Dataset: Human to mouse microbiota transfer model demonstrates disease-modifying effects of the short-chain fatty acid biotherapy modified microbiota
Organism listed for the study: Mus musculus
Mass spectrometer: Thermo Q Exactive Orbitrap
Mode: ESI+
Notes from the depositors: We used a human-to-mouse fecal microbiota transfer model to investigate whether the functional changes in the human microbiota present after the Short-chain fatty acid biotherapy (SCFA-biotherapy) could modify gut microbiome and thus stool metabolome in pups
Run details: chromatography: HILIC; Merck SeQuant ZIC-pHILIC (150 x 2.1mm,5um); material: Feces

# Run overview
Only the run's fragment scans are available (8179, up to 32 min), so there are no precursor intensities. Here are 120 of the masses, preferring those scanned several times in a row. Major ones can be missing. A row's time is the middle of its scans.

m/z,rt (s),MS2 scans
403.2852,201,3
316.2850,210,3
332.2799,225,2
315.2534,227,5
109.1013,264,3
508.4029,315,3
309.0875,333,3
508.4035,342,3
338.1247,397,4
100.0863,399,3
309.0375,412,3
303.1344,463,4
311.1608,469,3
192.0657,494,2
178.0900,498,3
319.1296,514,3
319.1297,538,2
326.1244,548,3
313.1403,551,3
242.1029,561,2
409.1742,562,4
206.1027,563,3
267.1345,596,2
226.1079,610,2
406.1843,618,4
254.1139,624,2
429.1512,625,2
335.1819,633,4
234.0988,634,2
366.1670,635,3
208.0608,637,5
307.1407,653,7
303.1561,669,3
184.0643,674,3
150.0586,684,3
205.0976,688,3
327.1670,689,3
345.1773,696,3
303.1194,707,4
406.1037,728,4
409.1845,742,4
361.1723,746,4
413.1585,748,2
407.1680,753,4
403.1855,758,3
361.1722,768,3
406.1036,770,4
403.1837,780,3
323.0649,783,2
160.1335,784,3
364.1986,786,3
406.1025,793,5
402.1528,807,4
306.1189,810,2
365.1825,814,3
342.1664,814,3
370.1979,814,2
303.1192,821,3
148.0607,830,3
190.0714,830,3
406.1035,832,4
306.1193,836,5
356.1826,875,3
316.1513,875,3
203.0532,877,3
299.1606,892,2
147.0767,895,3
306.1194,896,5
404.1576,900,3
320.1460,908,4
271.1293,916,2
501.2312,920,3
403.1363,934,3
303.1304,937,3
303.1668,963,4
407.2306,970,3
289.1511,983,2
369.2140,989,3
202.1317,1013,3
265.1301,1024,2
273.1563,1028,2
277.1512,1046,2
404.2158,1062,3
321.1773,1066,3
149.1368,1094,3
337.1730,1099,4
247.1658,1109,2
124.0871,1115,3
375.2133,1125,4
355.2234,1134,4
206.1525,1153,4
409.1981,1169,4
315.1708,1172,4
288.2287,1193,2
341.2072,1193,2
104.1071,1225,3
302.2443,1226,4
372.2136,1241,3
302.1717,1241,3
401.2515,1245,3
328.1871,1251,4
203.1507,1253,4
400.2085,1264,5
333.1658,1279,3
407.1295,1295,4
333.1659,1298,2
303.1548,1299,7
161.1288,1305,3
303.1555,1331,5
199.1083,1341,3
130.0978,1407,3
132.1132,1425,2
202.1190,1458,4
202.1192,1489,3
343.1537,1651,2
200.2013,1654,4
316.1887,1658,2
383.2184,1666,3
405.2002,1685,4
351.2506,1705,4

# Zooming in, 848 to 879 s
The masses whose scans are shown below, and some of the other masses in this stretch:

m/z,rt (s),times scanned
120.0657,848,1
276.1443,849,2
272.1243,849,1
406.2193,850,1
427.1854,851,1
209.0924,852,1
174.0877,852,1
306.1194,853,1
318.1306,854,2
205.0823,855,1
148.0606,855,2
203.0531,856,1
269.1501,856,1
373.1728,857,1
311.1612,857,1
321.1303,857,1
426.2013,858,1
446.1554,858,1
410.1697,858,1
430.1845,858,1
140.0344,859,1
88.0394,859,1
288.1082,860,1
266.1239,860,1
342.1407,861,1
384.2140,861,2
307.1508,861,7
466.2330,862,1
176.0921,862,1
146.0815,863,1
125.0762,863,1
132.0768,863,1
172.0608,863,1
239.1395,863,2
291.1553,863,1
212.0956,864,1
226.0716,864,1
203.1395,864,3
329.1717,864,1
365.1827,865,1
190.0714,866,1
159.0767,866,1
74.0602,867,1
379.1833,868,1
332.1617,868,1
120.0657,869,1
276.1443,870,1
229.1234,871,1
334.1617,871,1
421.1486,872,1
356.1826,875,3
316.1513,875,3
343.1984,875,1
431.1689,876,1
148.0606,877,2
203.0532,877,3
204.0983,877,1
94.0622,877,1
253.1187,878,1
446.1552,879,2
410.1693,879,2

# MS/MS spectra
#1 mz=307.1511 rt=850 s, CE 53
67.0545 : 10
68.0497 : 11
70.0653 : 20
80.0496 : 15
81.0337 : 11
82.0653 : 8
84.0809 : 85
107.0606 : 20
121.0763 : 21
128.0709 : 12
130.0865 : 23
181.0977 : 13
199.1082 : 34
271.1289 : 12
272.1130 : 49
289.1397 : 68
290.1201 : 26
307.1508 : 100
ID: Ion C12H23N2O7+, likely [M+H]+ of C12H22N2O7; structure open. (p = 0.81).
Peaks:
  307.1508 precursor
  289.1397 C12H21N2O6+ (loss of H2O)
  272.1130 C12H18NO6+ (loss of H2O + NH3)
  271.1289 C12H19N2O5+ (loss of 2 H2O)
  199.1082 C9H15N2O3+ (loss of C3H8O4)
  181.0977 C9H13N2O2+
  130.0865 C6H12NO2+ (loss of C6H11NO5)
  128.0709 C6H10NO2+ (loss of C6H13NO5)
  121.0763 C7H9N2+
  107.0606 C6H7N2+
  84.0809 C5H10N+
  82.0653 C5H8N+
  81.0337 C5H5O+
  80.0496 C5H6N+
  70.0653 C4H8N+
  68.0497 C4H6N+
  67.0545 C5H7+

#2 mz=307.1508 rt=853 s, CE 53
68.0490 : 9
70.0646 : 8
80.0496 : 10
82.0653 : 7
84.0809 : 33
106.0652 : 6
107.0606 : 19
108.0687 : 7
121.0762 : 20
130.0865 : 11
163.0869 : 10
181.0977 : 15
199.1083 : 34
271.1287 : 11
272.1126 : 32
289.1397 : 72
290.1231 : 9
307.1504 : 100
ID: Ion C12H23N2O7+, likely [M+H]+ of C12H22N2O7; structure open. (p = 0.83).
Peaks:
  307.1504 precursor
  290.1231 C12H20NO7+ (loss of NH3)
  289.1397 C12H21N2O6+ (loss of H2O)
  272.1126 C12H18NO6+ (loss of H2O + NH3)
  271.1287 C12H19N2O5+ (loss of 2 H2O)
  199.1083 C9H15N2O3+ (loss of C3H8O4)
  181.0977 C9H13N2O2+
  163.0869 C9H11N2O+
  130.0865 C6H12NO2+ (loss of C6H11NO5)
  121.0762 C7H9N2+
  108.0687 C6H8N2+•
  107.0606 C6H7N2+
  106.0652 C7H8N+
  84.0809 C5H10N+
  82.0653 C5H8N+
  80.0496 C5H6N+
  70.0646 C4H8N+
  68.0490 C4H6N+

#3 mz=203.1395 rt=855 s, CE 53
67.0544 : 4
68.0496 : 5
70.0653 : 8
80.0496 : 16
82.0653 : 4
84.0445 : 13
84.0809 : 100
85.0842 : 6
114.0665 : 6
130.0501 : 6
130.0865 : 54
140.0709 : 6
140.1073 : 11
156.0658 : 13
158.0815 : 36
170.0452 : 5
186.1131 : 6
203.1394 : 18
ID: Ion C9H19N2O3+, likely [M+H]+ of C9H18N2O3; structure open. (p = 0.84).
Peaks:
  203.1394 precursor
  186.1131 C9H16NO3+ (loss of NH3)
  158.0815 C7H12NO3+ (loss of C2H7N)
  140.1073 C8H14NO+ (loss of CH5NO2)
  140.0709 C7H10NO2+
  130.0865 C6H12NO2+ (loss of C3H7NO)
  130.0501 C5H8NO3+ (loss of C4H11N)
  84.0809 C5H10N+ (loss of C4H9NO3)
  84.0445 C4H6NO+ (loss of C5H13NO2)
  82.0653 C5H8N+ (loss of C4H11NO3)
  80.0496 C5H6N+
  70.0653 C4H8N+ (loss of C5H11NO3)
  68.0496 C4H6N+ (loss of C5H13NO3)
  67.0544 C5H7+ (loss of C4H12N2O3)

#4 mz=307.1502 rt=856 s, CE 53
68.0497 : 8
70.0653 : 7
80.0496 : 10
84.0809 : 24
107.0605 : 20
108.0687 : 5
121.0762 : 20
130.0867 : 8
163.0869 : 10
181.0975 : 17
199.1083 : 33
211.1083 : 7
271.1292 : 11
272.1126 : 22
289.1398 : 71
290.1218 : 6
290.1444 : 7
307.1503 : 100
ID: Ion C12H23N2O7+, likely [M+H]+ of C12H22N2O7; structure open. (p = 0.83).
Peaks:
  307.1503 precursor
  289.1398 C12H21N2O6+ (loss of H2O)
  272.1126 C12H18NO6+ (loss of H2O + NH3)
  271.1292 C12H19N2O5+ (loss of 2 H2O)
  211.1083 C10H15N2O3+
  199.1083 C9H15N2O3+ (loss of C3H8O4)
  181.0975 C9H13N2O2+
  163.0869 C9H11N2O+
  130.0867 C6H12NO2+ (loss of C6H11NO5)
  121.0762 C7H9N2+
  107.0605 C6H7N2+
  84.0809 C5H10N+
  80.0496 C5H6N+
  70.0653 C4H8N+
  68.0497 C4H6N+

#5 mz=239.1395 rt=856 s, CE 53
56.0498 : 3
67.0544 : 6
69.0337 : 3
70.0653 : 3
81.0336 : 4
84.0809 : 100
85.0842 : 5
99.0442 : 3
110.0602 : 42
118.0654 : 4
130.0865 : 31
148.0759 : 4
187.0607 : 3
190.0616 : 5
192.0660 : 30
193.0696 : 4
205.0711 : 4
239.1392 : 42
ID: Ion C12H19N2O3+, likely [M+H]+ of C12H18N2O3; structure open. (p = 0.90).
Peaks:
  239.1392 precursor
  130.0865 C6H12NO2+ (loss of C6H7NO)
  110.0602 C6H8NO+ (loss of C6H11NO2)
  84.0809 C5H10N+ (loss of C7H9NO3)
  81.0336 C5H5O+ (loss of C7H14N2O2)
  67.0544 C5H7+ (loss of C7H12N2O3)
Structure candidates for C12H18N2O3 [M+H]+, most likely first:
  0.08 2-amino-6-(2-methyl-4-oxopyridin-1-yl)hexanoic acid, Cc1cc(=O)ccn1CCCCC(N)C(=O)O
  0.03 NC(CCCCNc1ccc(O)cc1)C(=O)O (in silico)
  0.89 not listed

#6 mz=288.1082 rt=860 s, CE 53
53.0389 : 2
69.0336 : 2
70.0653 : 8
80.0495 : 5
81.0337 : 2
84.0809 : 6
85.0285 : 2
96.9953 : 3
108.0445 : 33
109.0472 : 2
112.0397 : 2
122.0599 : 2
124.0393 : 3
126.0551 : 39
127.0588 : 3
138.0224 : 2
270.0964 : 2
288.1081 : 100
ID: Ion C12H18NO7+, likely [M+H]+ of C12H17NO7; structure open. (p = 0.93).
Peaks:
  288.1081 precursor
  126.0551 C6H8NO2+ (loss of C6H10O5)
  124.0393 C6H6NO2+ (loss of C6H12O5)
  112.0397 C5H6NO2+ (loss of C7H12O5)
  108.0445 C6H6NO+ (loss of C6H12O6)
  85.0285 C4H5O2+
  84.0809 C5H10N+
  81.0337 C5H5O+
  80.0495 C5H6N+
  70.0653 C4H8N+
  69.0336 C4H5O+
  53.0389 C4H5+

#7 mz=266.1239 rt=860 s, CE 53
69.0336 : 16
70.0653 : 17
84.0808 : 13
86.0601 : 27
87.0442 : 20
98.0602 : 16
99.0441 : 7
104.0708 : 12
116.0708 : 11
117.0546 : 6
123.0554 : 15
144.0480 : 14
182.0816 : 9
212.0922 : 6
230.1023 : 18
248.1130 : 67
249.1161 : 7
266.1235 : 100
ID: Ion C10H20NO7+, likely [M+H]+ of C10H19NO7; structure open. (p = 0.94).
Peaks:
  266.1235 precursor
  248.1130 C10H18NO6+ (loss of H2O)
  230.1023 C10H16NO5+ (loss of 2 H2O)
  212.0922 C10H14NO4+ (loss of 3 H2O)
  182.0816 C9H12NO3+
  117.0546 C5H9O3+ (loss of C5H11NO4)
  116.0708 C5H10NO2+ (loss of C5H10O5)
  104.0708 C4H10NO2+ (loss of C6H10O5)
  99.0441 C5H7O2+ (loss of C5H13NO5)
  98.0602 C5H8NO+ (loss of C5H12O6)
  87.0442 C4H7O2+ (loss of C6H13NO5)
  86.0601 C4H8NO+ (loss of C6H12O6)
  84.0808 C5H10N+ (loss of C5H10O7)
  70.0653 C4H8N+ (loss of C6H12O7)
  69.0336 C4H5O+ (loss of C6H15NO6)
Structure candidates for C10H19NO7 [M+H]+, most likely first:
  0.15 1-[(3-carboxypropyl)amino]-1-deoxy-fructofuranose, O=C(O)CCCNCC1(O)OC(CO)C(O)C1O
  0.09 O=C(O)CCCNCC1(O)OCC(O)C(O)C1O
  0.06 O=C(O)CCCNC1C(O)OC(CO)C(O)C1O
  0.04 O=C(O)CCCNCC(=O)C(O)C(O)C(O)CO
  0.03 O=C(O)CCCNCC1OC(O)(CO)C(O)C1O
  0.63 not listed

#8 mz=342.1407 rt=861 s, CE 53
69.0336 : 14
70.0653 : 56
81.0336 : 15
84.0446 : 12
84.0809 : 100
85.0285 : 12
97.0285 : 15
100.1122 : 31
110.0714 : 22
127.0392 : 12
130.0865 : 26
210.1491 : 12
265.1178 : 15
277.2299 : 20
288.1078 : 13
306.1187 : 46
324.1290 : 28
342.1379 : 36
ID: Ion C12H24NO10+, likely [M+H]+ of C12H23NO10; structure open. (p = 0.93).
Peaks:
  342.1379 precursor
  324.1290 C12H22NO9+ (loss of H2O)
  306.1187 C12H20NO8+ (loss of 2 H2O)
  288.1078 C12H18NO7+ (loss of 3 H2O)
  130.0865 C6H12NO2+
  127.0392 C6H7O3+
  100.1122 C6H14N+
  97.0285 C5H5O2+
  85.0285 C4H5O2+
  84.0809 C5H10N+
  84.0446 C4H6NO+
  81.0336 C5H5O+
  70.0653 C4H8N+
  69.0336 C4H5O+

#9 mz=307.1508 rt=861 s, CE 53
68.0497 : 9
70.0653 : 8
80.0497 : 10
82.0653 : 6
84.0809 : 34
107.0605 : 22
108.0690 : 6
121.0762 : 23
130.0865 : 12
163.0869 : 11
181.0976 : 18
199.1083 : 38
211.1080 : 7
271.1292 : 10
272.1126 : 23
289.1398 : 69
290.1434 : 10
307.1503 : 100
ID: Ion C12H23N2O7+, likely [M+H]+ of C12H22N2O7; structure open. (p = 0.83).
Peaks:
  307.1503 precursor
  289.1398 C12H21N2O6+ (loss of H2O)
  272.1126 C12H18NO6+ (loss of H2O + NH3)
  271.1292 C12H19N2O5+ (loss of 2 H2O)
  211.1080 C10H15N2O3+
  199.1083 C9H15N2O3+ (loss of C3H8O4)
  181.0976 C9H13N2O2+
  163.0869 C9H11N2O+
  130.0865 C6H12NO2+ (loss of C6H11NO5)
  121.0762 C7H9N2+
  107.0605 C6H7N2+
  84.0809 C5H10N+
  82.0653 C5H8N+
  80.0497 C5H6N+
  70.0653 C4H8N+
  68.0497 C4H6N+

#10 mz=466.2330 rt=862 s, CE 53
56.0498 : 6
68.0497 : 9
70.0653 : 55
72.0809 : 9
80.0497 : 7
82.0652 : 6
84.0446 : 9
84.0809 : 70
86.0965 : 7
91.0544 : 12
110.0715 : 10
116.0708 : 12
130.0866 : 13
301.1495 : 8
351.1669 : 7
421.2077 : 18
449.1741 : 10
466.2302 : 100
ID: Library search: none. No confident formula. Fragments with one fitting formula: 130.0866 C6H12NO2+, 116.0708 C5H10NO2+, 110.0715 C5H8N3+, 91.0544 C7H7+, 86.0965 C5H12N+, 84.0809 C5H10N+, 84.0446 C4H6NO+, 82.0652 C5H8N+, 80.0497 C5H6N+, 72.0809 C4H10N+, 70.0653 C4H8N+, 68.0497 C4H6N+, 56.0498 C3H6N+. Possible markers: 91.0544 (benzyl or tropylium), 84.0809 (lysine or pipecolate immonium), 70.0653 (proline immonium).

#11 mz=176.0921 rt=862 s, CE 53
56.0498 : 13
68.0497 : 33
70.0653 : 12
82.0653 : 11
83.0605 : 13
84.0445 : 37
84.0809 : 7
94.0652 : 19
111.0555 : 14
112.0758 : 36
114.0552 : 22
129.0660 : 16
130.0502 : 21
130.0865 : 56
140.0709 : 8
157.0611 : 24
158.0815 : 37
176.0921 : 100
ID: Ion C7H14NO4+, likely [M+H]+ of C7H13NO4; structure open. (p = 0.98). Likely class: Carboxylic acids and derivatives.
Peaks:
  176.0921 precursor
  158.0815 C7H12NO3+ (loss of H2O)
  140.0709 C7H10NO2+ (loss of 2 H2O)
  130.0865 C6H12NO2+ (loss of CH2O2)
  130.0502 C5H8NO3+ (loss of C2H6O)
  114.0552 C5H8NO2+ (loss of C2H6O2)
  112.0758 C6H10NO+ (loss of CH2O2 + H2O)
  94.0652 C6H8N+
  84.0809 C5H10N+ (loss of C2H4O4)
  84.0445 C4H6NO+ (loss of C3H8O3)
  82.0653 C5H8N+ (loss of C2H6O4)
  70.0653 C4H8N+ (loss of C3H6O4)
  68.0497 C4H6N+ (loss of C3H8O4)
  56.0498 C3H6N+ (loss of C4H8O4)

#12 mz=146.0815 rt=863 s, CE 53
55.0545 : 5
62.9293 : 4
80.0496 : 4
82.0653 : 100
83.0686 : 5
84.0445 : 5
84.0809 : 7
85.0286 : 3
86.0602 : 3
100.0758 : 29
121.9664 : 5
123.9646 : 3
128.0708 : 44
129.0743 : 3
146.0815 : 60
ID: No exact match. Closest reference: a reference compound, CCNC(CCC(=O)O)C(=O)O ([M+H]+ 176.0917), shifted by -30.0106 (-CH2O). Likely C6H11NO3, observed as [M+H]+. The link is tentative.
Peaks:
  146.0815 precursor
  128.0708 C6H10NO2+ (loss of H2O)
  100.0758 C5H10NO+ (loss of CH2O2)
  85.0286 C4H5O2+ (loss of C2H7NO)
  84.0809 C5H10N+ (loss of CH2O3)
  84.0445 C4H6NO+ (loss of C2H6O2)
  82.0653 C5H8N+ (loss of CH2O2 + H2O)

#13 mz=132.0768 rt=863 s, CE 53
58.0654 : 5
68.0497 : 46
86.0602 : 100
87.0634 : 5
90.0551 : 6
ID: The ion is C4H10N3O2+. The spectrum may be mixed.

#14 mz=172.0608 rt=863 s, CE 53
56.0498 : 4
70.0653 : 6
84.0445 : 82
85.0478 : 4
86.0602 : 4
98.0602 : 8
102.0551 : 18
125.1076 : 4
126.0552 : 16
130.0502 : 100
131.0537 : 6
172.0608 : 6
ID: [M+H-H2O]+ of C7H11NO5; best candidate, uncertain: N-acetyl-dl-glutamic acid, CC(=O)NC(CCC(=O)O)C(=O)O. (p = 0.63). Likely class: Carboxylic acids and derivatives.
Peaks:
  172.0608 precursor
  130.0502 C5H8NO3+ (loss of C2H2O)
  126.0552 C6H8NO2+ (loss of CH2O2)
  102.0551 C4H8NO2+ (loss of C3H2O2)
  98.0602 C5H8NO+ (loss of C2H2O3)
  84.0445 C4H6NO+ (loss of C3H4O3)
  70.0653 C4H8N+ (loss of C3H2O4)
Structure candidates for C7H11NO5 [M+H-H2O]+, most likely first:
  0.63 N-acetyl-dl-glutamic acid, CC(=O)NC(CCC(=O)O)C(=O)O
  0.37 not listed

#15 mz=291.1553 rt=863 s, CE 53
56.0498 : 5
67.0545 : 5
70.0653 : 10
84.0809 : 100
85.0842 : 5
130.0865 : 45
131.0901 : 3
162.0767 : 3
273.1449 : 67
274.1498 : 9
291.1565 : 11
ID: The ion is C12H23N2O6+. (p = 0.99).
Peaks:
  291.1565 precursor
  273.1449 C12H21N2O5+ (loss of H2O)
  130.0865 C6H12NO2+ (loss of C6H11NO4)
  84.0809 C5H10N+
  70.0653 C4H8N+
  67.0545 C5H7+
  56.0498 C3H6N+

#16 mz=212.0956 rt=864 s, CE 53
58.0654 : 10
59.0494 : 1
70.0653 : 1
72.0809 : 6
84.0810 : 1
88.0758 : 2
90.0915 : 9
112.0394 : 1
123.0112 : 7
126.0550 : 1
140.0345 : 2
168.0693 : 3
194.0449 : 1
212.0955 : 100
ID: The ion is C7H18NO4S+. (p = 1.00). Likely class: Organic sulfonic acids and derivatives.
Peaks:
  212.0955 precursor
  168.0693 C5H14NO3S+ (loss of C2H4O)
  126.0550 C6H8NO2+
  123.0112 C3H7O3S+ (loss of C4H11NO)
  112.0394 C5H6NO2+
  90.0915 C4H12NO+ (loss of C3H6O3S)
  88.0758 C4H10NO+ (loss of C3H8O3S)
  84.0810 C5H10N+
  72.0809 C4H10N+ (loss of C3H8O4S)
  70.0653 C4H8N+
  59.0494 C3H7O+ (loss of C4H11NO3S)
  58.0654 C3H8N+ (loss of C4H10O4S)

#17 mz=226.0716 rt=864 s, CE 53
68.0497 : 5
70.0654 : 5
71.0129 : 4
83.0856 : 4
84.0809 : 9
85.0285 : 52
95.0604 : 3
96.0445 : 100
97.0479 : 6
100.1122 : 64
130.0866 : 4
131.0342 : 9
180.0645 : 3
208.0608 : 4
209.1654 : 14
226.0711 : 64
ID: Best ion formula, uncertain: C10H12NO5+. (p = 0.85).
Peaks:
  226.0711 precursor
  131.0342 C5H7O4+ (loss of C5H5NO)
  96.0445 C5H6NO+ (loss of C5H6O4)
  85.0285 C4H5O2+ (loss of C6H7NO3)
  70.0654 C4H8N+ (loss of C6H4O5)
  68.0497 C4H6N+ (loss of C6H6O5)
Structure candidates for C10H11NO5 [M+H]+, most likely first:
  0.15 C=C1CC(OC(=O)C=CC(=O)OC)C(=O)N1
  0.05 2-pyridin-2-yloxypentanedioic acid, O=C(O)CCC(Oc1ccccn1)C(=O)O
  0.80 not listed

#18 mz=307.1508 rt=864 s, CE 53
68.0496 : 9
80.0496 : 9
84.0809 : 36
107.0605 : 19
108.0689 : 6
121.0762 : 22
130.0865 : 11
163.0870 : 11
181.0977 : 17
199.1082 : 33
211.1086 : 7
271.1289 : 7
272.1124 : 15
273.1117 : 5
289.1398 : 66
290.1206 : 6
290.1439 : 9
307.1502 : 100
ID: Ion C12H23N2O7+, likely [M+H]+ of C12H22N2O7; structure open. (p = 0.83).
Peaks:
  307.1502 precursor
  289.1398 C12H21N2O6+ (loss of H2O)
  272.1124 C12H18NO6+ (loss of H2O + NH3)
  271.1289 C12H19N2O5+ (loss of 2 H2O)
  211.1086 C10H15N2O3+
  199.1082 C9H15N2O3+ (loss of C3H8O4)
  181.0977 C9H13N2O2+
  163.0870 C9H11N2O+
  130.0865 C6H12NO2+ (loss of C6H11NO5)
  121.0762 C7H9N2+
  107.0605 C6H7N2+
  84.0809 C5H10N+
  80.0496 C5H6N+
  68.0496 C4H6N+

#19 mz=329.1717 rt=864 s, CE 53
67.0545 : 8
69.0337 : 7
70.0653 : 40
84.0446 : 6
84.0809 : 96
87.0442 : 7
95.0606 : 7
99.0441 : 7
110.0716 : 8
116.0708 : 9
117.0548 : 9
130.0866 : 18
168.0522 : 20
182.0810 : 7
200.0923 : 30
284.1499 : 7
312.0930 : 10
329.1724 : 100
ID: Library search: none. Formula candidates: C15H25N2O6+ 0.40. Fragments with one fitting formula: 130.0866 C6H12NO2+, 117.0548 C5H9O3+, 116.0708 C5H10NO2+, 110.0716 C5H8N3+, 99.0441 C5H7O2+, 95.0606 C5H7N2+, 87.0442 C4H7O2+, 84.0809 C5H10N+, 84.0446 C4H6NO+, 70.0653 C4H8N+, 69.0337 C4H5O+, 67.0545 C5H7+. Possible markers: 84.0809 (lysine or pipecolate immonium), 70.0653 (proline immonium).

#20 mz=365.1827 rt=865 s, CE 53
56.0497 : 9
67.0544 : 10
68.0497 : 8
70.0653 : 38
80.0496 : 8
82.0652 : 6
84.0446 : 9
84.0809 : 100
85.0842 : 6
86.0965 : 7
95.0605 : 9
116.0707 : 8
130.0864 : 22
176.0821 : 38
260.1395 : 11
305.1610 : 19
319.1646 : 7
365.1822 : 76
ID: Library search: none. Formula candidates: C17H25N4O5+ 0.66. If right, neutral C17H24N4O5, [M+H]+. Assuming C17H25N4O5+: fragments: 305.1610 C15H21N4O3+, 260.1395 C14H18N3O2+, 176.0821 C9H10N3O+, 130.0864 C6H12NO2+, 116.0707 C5H10NO2+, 95.0605 C5H7N2+, 86.0965 C5H12N+, 84.0809 C5H10N+, 84.0446 C4H6NO+, 82.0652 C5H8N+, 80.0496 C5H6N+, 70.0653 C4H8N+, 68.0497 C4H6N+, 67.0544 C5H7+, 56.0497 C3H6N+. The spectrum may be mixed.

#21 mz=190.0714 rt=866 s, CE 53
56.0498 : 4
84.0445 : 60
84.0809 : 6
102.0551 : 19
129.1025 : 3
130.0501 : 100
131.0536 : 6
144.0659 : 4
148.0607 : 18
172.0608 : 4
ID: Elutes with scan 14, and the two masses fit one molecule, C7H11NO5, as [M+H-H2O]+ there and [M+H]+ here. Putatively N-acetyl-dl-glutamic acid (C7H11NO5, [M+H]+): CC(=O)NC(CCC(=O)O)C(=O)O.
Peaks:
  172.0608 C7H10NO4+ (loss of H2O)
  148.0607 C5H10NO4+ (loss of C2H2O)
  144.0659 C6H10NO3+ (loss of CH2O2)
  130.0501 C5H8NO3+ (*CC(NC(C)=O)C(=O)O)
  102.0551 C4H8NO2+ (loss of C3H4O3)
  84.0445 C4H6NO+ (loss of C3H6O4)
  56.0498 C3H6N+ (loss of C4H6O5)

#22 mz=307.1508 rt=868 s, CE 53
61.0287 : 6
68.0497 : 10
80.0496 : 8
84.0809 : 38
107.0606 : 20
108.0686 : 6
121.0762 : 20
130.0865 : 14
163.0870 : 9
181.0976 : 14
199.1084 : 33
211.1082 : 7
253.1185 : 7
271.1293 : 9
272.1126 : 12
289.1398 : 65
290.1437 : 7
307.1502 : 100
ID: Ion C12H23N2O7+, likely [M+H]+ of C12H22N2O7; structure open. (p = 0.83).
Peaks:
  307.1502 precursor
  289.1398 C12H21N2O6+ (loss of H2O)
  272.1126 C12H18NO6+ (loss of H2O + NH3)
  271.1293 C12H19N2O5+ (loss of 2 H2O)
  253.1185 C12H17N2O4+ (loss of 3 H2O)
  211.1082 C10H15N2O3+
  199.1084 C9H15N2O3+ (loss of C3H8O4)
  181.0976 C9H13N2O2+
  163.0870 C9H11N2O+
  130.0865 C6H12NO2+ (loss of C6H11NO5)
  121.0762 C7H9N2+
  107.0606 C6H7N2+
  84.0809 C5H10N+
  80.0496 C5H6N+
  68.0497 C4H6N+
  61.0287 C2H5O2+

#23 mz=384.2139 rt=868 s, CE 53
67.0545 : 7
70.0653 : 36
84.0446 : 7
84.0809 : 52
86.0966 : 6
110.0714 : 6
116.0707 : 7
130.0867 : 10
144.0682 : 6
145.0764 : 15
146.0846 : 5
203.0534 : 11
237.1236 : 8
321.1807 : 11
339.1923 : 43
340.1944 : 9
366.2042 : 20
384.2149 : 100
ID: Level 4: C18H29N3O6 | [M+H]+.
Peaks:
  384.2149 precursor
  366.2042 C18H28N3O5+ (loss of H2O)
  339.1923 C17H27N2O5+ (loss of CH3NO)
  321.1807 C17H25N2O4+ (loss of CH5NO2)
  237.1236 C12H17N2O3+ (loss of C6H13NO3)
  203.0534 C6H9N3O5+•
  145.0764 C9H9N2+
  144.0682 C9H8N2+•
  130.0867 C6H12NO2+
  116.0707 C5H10NO2+
  110.0714 C5H8N3+
  86.0966 C5H12N+
  84.0809 C5H10N+
  84.0446 C4H6NO+
  70.0653 C4H8N+
  67.0545 C5H7+

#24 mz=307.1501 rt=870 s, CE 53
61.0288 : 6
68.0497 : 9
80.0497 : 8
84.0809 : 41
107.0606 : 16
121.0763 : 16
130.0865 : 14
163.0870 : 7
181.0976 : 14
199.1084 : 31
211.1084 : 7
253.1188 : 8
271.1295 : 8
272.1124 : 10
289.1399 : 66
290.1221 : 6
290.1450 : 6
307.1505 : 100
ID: Ion C12H23N2O7+, likely [M+H]+ of C12H22N2O7; structure open. (p = 0.83).
Peaks:
  307.1505 precursor
  289.1399 C12H21N2O6+ (loss of H2O)
  272.1124 C12H18NO6+ (loss of H2O + NH3)
  271.1295 C12H19N2O5+ (loss of 2 H2O)
  253.1188 C12H17N2O4+ (loss of 3 H2O)
  211.1084 C10H15N2O3+
  199.1084 C9H15N2O3+ (loss of C3H8O4)
  181.0976 C9H13N2O2+
  163.0870 C9H11N2O+
  130.0865 C6H12NO2+ (loss of C6H11NO5)
  121.0763 C7H9N2+
  107.0606 C6H7N2+
  84.0809 C5H10N+
  80.0497 C5H6N+
  68.0497 C4H6N+
  61.0288 C2H5O2+

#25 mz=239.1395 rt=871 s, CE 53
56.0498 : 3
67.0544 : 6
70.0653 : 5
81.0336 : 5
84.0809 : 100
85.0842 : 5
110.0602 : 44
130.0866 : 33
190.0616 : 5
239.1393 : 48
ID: Ion C12H19N2O3+, likely [M+H]+ of C12H18N2O3; structure open. (p = 0.92).
Peaks:
  239.1393 precursor
  130.0866 C6H12NO2+ (loss of C6H7NO)
  110.0602 C6H8NO+ (loss of C6H11NO2)
  84.0809 C5H10N+ (loss of C7H9NO3)
  81.0336 C5H5O+ (loss of C7H14N2O2)
  70.0653 C4H8N+ (loss of C8H11NO3)
  67.0544 C5H7+ (loss of C7H12N2O3)
Structure candidates for C12H18N2O3 [M+H]+, most likely first:
  0.08 2-amino-6-(2-methyl-4-oxopyridin-1-yl)hexanoic acid, Cc1cc(=O)ccn1CCCCC(N)C(=O)O
  0.03 NC(CCCCNc1ccc(O)cc1)C(=O)O (in silico)
  0.89 not listed

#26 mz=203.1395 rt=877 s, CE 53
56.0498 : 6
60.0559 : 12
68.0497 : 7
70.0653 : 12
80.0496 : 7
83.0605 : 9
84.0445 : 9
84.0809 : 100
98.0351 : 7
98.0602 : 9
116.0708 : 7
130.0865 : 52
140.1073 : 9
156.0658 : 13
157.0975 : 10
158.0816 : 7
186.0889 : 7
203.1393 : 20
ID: Ion C9H19N2O3+, likely [M+H]+ of C9H18N2O3; structure open. (p = 0.84) The spectrum may be mixed.
Peaks:
  203.1393 precursor
  158.0816 C7H12NO3+ (loss of C2H7N)
  157.0975 C7H13N2O2+ (loss of C2H6O)
  140.1073 C8H14NO+ (loss of CH5NO2)
  130.0865 C6H12NO2+ (loss of C3H7NO)
  116.0708 C5H10NO2+ (loss of C4H9NO)
  98.0602 C5H8NO+ (loss of C4H11NO2)
  84.0809 C5H10N+ (loss of C4H9NO3)
  84.0445 C4H6NO+ (loss of C5H13NO2)
  83.0605 C4H7N2+ (loss of C5H12O3)
  80.0496 C5H6N+
  70.0653 C4H8N+ (loss of C5H11NO3)
  68.0497 C4H6N+ (loss of C5H13NO3)
  56.0498 C3H6N+ (loss of C6H13NO3)
Structure candidates for C9H18N2O3 [M+H]+, most likely first:
  0.11 N6-Propionyl-lysine, CCC(=O)NCCCCC(N)C(=O)O
  0.05 6-amino-2-(propanoylamino)hexanoic acid, CCC(=O)NC(CCCCN)C(=O)O (in silico)
  0.84 not listed

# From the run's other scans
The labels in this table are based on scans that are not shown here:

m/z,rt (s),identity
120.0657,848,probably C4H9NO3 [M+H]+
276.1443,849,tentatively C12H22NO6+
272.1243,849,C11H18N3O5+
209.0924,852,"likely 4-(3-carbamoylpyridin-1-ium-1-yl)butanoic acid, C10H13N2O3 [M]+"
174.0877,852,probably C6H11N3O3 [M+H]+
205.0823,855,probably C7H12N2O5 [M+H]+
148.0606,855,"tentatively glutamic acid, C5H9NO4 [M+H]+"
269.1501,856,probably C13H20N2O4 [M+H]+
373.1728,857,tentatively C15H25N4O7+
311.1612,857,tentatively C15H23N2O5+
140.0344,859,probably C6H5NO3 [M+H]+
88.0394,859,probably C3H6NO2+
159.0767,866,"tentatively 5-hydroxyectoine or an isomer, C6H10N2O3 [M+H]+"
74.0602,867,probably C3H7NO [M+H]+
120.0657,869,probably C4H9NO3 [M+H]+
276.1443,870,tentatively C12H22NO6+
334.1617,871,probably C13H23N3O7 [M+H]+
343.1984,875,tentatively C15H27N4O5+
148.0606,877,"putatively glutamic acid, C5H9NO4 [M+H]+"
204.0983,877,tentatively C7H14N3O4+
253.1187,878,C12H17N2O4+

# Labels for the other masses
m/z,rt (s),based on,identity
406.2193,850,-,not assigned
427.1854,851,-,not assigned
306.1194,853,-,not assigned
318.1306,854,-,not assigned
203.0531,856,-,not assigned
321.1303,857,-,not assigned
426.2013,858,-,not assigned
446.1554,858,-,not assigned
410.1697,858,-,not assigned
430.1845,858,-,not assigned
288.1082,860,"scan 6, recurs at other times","probably C12H17NO7 [M+H]+ (perhaps background, or a peak's tail)"
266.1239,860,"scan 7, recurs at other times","probably C10H19NO7 [M+H]+ (perhaps background, or a peak's tail)"
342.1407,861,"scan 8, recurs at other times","probably C12H23NO10 [M+H]+ (perhaps background, or a peak's tail)"
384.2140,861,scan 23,probably C18H29N3O6 [M+H]+
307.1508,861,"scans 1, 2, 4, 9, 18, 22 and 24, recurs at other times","probably C12H22N2O7 [M+H]+ (perhaps background, or a peak's tail)"
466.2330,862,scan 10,not assigned
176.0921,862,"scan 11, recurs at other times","probably C7H13NO4 [M+H]+ (perhaps background, or a peak's tail)"
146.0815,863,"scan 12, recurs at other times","probably C6H11NO3 [M+H]+ (perhaps background, or a peak's tail)"
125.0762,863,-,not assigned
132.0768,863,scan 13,probably C4H10N3O2+ (the spectrum may be mixed)
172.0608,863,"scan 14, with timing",probably [M+H-H2O]+ of the molecule that gives 190.0714 (putatively N-acetyl-dl-glutamic acid)
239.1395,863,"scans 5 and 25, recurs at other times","probably C12H18N2O3 [M+H]+ (perhaps background, or a peak's tail)"
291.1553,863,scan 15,C12H23N2O6+
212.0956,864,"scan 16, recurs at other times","C7H18NO4S+ (perhaps background, or a peak's tail)"
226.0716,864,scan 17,tentatively C10H12NO5+
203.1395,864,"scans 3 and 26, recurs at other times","probably C9H18N2O3 [M+H]+ (perhaps background, or a peak's tail)"
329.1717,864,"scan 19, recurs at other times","not assigned (perhaps background, or a peak's tail)"
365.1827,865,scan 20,not assigned
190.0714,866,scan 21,"putatively N-acetyl-dl-glutamic acid, C7H11NO5 [M+H]+"
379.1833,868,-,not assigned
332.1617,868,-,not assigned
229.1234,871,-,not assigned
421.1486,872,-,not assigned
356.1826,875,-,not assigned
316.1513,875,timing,probably [M+H-H2O]+ of the molecule that gives 334.1617 (C13H23N3O7)
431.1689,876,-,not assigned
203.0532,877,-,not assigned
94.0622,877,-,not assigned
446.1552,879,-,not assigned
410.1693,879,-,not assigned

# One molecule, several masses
- At 866 s, 2 masses probably come from one molecule, putatively N-acetyl-dl-glutamic acid (C7H11NO5): 190.0714 [M+H]+ and 172.0608 [M+H-H2O]+.
- At 871 s, 2 masses probably come from one molecule, C13H23N3O7: 334.1617 [M+H]+ and 316.1513 [M+H-H2O]+.